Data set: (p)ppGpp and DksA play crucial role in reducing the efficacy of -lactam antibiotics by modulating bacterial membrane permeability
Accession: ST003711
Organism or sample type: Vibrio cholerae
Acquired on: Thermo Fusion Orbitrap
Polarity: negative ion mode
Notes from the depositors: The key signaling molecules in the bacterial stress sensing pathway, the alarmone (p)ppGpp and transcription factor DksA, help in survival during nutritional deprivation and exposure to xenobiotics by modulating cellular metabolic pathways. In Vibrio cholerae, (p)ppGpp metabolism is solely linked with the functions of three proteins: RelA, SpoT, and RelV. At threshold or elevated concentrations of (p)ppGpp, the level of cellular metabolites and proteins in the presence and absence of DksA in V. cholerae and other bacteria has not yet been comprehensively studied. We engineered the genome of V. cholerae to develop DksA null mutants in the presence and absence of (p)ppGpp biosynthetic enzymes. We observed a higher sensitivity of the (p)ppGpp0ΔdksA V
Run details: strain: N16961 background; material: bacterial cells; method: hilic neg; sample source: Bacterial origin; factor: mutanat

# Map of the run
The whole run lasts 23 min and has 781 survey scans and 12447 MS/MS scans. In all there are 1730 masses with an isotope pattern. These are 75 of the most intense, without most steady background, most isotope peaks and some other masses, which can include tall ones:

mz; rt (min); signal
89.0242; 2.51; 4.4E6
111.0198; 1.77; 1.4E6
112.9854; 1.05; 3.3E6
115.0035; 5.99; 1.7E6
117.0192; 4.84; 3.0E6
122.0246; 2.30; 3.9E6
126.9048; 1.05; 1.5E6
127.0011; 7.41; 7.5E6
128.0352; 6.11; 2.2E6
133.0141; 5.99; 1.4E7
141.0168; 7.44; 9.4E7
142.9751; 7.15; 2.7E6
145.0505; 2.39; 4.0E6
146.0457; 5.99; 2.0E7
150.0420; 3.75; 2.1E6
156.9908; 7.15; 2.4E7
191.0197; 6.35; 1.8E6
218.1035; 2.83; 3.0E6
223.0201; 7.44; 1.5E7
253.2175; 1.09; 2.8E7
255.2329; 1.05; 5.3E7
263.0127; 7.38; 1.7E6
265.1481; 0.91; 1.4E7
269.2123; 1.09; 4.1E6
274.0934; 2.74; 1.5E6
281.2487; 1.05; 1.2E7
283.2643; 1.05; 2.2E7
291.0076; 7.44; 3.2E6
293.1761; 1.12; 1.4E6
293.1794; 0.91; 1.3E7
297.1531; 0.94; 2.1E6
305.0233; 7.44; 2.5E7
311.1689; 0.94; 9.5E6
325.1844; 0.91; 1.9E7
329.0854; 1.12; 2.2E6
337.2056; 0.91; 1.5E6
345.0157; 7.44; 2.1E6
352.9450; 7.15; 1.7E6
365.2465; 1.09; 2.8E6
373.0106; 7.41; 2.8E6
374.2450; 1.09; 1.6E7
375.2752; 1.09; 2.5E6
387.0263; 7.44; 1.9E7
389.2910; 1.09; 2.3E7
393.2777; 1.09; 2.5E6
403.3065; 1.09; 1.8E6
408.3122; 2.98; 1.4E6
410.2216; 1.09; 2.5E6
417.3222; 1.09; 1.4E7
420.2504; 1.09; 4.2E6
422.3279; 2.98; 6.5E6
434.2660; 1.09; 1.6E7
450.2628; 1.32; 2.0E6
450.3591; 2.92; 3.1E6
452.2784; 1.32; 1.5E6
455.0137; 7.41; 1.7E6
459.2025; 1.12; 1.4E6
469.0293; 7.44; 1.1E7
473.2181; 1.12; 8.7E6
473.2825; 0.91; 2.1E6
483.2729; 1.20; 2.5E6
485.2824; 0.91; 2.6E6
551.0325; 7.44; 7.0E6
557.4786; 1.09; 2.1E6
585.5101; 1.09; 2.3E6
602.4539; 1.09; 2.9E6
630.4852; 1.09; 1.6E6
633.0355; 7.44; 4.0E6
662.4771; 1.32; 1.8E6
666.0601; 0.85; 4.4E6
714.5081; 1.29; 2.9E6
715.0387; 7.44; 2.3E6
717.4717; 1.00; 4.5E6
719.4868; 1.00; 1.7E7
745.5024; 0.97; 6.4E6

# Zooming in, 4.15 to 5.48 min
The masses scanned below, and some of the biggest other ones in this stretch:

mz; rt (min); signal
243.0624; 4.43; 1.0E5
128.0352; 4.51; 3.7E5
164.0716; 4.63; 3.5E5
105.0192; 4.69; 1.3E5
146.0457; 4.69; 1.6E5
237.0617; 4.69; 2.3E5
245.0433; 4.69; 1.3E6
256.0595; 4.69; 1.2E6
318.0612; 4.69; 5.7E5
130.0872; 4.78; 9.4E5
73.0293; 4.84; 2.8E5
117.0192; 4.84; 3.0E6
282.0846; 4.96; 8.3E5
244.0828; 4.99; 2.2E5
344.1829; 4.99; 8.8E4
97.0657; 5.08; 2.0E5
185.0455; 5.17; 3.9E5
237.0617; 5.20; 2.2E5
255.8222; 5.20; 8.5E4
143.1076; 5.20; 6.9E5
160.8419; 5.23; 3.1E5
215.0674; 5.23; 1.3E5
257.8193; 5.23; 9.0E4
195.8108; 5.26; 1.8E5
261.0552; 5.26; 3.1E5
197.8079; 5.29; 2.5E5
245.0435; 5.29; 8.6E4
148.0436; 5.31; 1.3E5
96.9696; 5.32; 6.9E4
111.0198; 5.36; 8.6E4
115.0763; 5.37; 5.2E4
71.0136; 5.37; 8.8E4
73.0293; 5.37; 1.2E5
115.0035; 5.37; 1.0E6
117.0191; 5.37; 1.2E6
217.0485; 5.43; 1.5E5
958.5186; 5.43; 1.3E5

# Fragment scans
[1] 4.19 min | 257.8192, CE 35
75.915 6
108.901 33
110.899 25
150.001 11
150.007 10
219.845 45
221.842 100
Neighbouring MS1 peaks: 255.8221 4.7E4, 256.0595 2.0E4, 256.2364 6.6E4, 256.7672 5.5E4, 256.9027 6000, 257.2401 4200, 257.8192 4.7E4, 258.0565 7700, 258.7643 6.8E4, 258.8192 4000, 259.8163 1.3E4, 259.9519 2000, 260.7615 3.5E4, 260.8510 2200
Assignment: Likely inorganic or metal-containing ion.

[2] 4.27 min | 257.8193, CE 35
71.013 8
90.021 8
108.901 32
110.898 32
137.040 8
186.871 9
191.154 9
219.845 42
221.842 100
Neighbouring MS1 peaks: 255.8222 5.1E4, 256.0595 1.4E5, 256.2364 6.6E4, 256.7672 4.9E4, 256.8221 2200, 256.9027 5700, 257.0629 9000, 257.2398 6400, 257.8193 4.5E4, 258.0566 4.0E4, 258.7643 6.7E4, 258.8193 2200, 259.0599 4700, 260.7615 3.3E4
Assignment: Likely inorganic or metal-containing ion. The spectrum may be mixed.

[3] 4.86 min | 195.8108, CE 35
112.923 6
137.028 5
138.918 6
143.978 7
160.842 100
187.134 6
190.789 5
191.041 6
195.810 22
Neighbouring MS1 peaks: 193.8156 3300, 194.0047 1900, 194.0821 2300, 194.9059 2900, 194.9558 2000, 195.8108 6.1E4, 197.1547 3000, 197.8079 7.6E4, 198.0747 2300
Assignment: Likely inorganic or metal-containing ion.

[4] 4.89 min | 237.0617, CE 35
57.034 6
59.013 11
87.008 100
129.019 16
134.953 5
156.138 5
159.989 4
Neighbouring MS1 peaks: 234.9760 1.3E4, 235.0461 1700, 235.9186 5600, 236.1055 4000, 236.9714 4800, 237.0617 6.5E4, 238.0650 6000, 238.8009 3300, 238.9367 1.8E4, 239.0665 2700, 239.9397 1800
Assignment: [M-H]- of C8H14O8; best candidate, uncertain: O=C(O)C(=O)CC(O)C(O)C(O)C(O)CO.
Structure candidates for C8H14O8 [M-H]-, most likely first:
  O=C(O)C(=O)CC(O)C(O)C(O)C(O)CO 0.51
  3-Deoxy-manno-oct-2-ulosonic acid, O=C(O)C1(O)CC(O)C(O)C(C(O)CO)O1 0.26
  something else 0.23
Assigned peaks:
  129.019 = C5H5O4-
  87.008 = C3H3O3-
  59.013 = C2H3O2-
  57.034 = C3H5O-

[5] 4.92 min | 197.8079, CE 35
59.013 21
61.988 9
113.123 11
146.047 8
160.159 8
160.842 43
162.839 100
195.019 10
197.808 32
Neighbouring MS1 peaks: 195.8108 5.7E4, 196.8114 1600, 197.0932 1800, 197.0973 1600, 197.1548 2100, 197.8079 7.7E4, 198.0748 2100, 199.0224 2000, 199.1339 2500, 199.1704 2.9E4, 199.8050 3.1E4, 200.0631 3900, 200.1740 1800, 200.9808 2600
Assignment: Likely inorganic or metal-containing ion.

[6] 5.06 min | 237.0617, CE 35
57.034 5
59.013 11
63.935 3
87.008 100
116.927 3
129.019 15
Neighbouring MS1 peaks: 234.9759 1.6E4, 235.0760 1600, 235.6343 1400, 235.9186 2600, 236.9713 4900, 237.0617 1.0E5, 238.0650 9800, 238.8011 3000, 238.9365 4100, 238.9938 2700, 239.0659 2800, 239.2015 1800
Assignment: Composition C8H13O8-; not identified further.
Assigned peaks:
  129.019 = C5H5O4-
  87.008 = C3H3O3-
  59.013 = C2H3O2-
  57.034 = C3H5O-

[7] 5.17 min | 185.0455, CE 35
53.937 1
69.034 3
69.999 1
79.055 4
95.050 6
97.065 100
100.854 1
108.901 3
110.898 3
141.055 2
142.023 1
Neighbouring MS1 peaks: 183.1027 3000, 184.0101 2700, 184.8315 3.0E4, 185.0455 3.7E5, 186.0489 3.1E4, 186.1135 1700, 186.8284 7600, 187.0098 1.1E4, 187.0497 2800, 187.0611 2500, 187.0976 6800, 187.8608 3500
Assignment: Likely formula C8H10O5 ([M-H]-, ion C8H9O5-).
Structure candidates for C8H10O5 [M-H]-, most likely first:
  3-(2-hydroxy-4-methyl-5-oxo-2H-furan-3-yl)propanoic acid, CC1=C(CCC(=O)O)C(O)OC1=O 0.10
  something else 0.90
Assigned peaks:
  97.065 = C6H9O-
  95.050 = C6H7O-

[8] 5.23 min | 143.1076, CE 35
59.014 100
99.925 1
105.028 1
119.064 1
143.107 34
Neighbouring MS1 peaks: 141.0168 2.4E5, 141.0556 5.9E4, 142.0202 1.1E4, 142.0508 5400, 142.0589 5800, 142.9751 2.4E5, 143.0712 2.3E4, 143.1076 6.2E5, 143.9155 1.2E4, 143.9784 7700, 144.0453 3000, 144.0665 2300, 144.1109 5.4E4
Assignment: Composition C8H15O2-; not identified further.
Assigned peaks:
  143.107 = precursor
  59.014 = C2H3O2-

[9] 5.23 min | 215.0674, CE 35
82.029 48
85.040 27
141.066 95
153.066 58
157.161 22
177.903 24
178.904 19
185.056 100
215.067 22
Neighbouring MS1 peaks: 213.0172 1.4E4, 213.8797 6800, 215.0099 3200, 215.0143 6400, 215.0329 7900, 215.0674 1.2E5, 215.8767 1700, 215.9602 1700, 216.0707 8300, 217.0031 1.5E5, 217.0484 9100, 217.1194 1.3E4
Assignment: Composition C8H11N2O5-; not identified further. Class: Carboxylic acids and derivatives.
Assigned peaks:
  215.067 = precursor
  185.056 = C7H9N2O4-
  153.066 = C7H9N2O2-
  141.066 = C6H9N2O2-
  85.040 = C3H5N2O-
  82.029 = C4H4NO-

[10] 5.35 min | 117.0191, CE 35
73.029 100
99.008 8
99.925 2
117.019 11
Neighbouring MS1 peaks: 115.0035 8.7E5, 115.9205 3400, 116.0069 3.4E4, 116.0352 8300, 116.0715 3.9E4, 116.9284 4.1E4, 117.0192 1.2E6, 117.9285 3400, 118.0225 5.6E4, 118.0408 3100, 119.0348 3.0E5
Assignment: [M-H]- of C4H6O4, probably Succinic acid, O=C(O)CCC(=O)O.
Structure candidates for C4H6O4 [M-H]-, most likely first:
  Succinic acid, O=C(O)CCC(=O)O 0.72
  something else 0.28
Assigned peaks:
  117.019 = precursor
  99.008 = C4H3O3-
  73.029 = C3H5O2-

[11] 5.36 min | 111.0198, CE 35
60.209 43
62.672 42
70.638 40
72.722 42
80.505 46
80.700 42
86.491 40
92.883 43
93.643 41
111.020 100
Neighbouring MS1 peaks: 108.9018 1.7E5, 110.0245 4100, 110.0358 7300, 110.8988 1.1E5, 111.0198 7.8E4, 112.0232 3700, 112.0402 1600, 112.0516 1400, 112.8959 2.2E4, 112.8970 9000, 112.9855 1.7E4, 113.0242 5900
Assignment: Ion formula probably C4H3N2O2-. This scan alone may not settle the call. Much of the strong signal is not assigned to this ion. The spectrum may be mixed.

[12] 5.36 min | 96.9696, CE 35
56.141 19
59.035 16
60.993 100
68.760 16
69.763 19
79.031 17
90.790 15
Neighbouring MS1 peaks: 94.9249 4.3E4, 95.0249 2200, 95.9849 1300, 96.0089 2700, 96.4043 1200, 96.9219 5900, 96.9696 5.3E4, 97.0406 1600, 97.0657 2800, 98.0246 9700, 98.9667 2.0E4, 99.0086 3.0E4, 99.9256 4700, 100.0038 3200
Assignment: Composition CH2ClO3-; not identified further. This scan alone may not settle the call.

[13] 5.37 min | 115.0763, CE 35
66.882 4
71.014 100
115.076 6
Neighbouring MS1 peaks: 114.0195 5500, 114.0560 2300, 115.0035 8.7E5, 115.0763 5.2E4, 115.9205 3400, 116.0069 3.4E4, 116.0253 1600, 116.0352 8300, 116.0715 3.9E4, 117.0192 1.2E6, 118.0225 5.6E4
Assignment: Composition C6H11O2-; not identified further. This scan alone may not settle the call. The spectrum may be mixed.
Assigned peaks:
  115.076 = precursor
  71.014 = C3H3O2-

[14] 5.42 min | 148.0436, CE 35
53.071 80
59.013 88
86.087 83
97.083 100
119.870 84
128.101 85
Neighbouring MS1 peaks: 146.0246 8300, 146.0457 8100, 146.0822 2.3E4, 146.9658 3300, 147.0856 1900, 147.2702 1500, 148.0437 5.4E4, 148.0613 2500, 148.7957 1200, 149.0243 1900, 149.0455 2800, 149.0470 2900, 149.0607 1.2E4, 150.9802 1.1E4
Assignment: Composition C5H10NO2S-; not identified further. This scan alone may not settle the call. Much of the strong signal is not assigned to this ion.

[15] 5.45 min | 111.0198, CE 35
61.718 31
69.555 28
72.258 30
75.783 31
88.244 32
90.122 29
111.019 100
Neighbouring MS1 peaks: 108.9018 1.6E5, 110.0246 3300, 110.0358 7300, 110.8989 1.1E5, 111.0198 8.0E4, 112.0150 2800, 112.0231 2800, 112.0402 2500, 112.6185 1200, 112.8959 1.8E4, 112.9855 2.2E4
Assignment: Ion formula probably C4H3N2O2-. This scan alone may not settle the call. Much of the strong signal is not assigned to this ion. The spectrum may be mixed.

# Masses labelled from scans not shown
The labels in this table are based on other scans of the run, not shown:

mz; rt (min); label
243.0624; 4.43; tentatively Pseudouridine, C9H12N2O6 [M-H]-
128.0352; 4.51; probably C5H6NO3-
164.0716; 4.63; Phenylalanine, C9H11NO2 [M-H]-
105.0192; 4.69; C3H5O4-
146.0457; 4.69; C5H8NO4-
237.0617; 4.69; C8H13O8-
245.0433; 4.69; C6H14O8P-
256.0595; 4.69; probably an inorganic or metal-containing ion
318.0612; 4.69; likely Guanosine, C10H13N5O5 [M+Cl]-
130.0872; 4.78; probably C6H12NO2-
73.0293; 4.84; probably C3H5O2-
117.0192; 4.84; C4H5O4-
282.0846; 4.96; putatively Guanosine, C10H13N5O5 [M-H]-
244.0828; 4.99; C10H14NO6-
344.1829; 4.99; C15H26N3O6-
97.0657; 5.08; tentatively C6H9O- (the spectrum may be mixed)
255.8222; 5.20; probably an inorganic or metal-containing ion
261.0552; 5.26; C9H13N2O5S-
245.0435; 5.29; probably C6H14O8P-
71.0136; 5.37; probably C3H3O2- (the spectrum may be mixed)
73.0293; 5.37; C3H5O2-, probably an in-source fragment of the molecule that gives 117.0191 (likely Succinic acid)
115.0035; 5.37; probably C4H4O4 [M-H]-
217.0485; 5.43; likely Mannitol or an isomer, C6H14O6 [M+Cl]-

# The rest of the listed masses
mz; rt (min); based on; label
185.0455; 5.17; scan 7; probably C8H10O5 [M-H]-
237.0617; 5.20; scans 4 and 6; tentatively O=C(O)C(=O)CC(O)C(O)C(O)C(O)CO, C8H14O8 [M-H]-
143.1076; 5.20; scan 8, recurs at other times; C8H15O2- (perhaps background, or a peak's tail)
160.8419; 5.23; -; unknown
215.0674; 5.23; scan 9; C8H11N2O5-
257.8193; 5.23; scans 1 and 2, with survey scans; probably an isotope peak of 255.8222
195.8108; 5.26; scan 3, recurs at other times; probably an inorganic or metal-containing ion (perhaps background, or a peak's tail)
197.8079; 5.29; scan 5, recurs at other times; probably an inorganic or metal-containing ion (perhaps background, or a peak's tail)
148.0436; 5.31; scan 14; probably C5H10NO2S- (the spectrum may be mixed)
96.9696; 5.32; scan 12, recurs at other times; probably CH2ClO3- (perhaps background, or a peak's tail)
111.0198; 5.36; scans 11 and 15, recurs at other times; tentatively C4H3N2O2- (the spectrum may be mixed) (perhaps background, or a peak's tail)
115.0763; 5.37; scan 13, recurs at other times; probably C6H11O2- (the spectrum may be mixed) (perhaps background, or a peak's tail)
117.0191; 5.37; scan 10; likely Succinic acid, C4H6O4 [M-H]-
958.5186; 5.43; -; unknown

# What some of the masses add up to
- At 5.37 min, 2 masses probably come from one molecule, likely Succinic acid (C4H6O4): 117.0191 [M-H]- and 73.0293 fragment.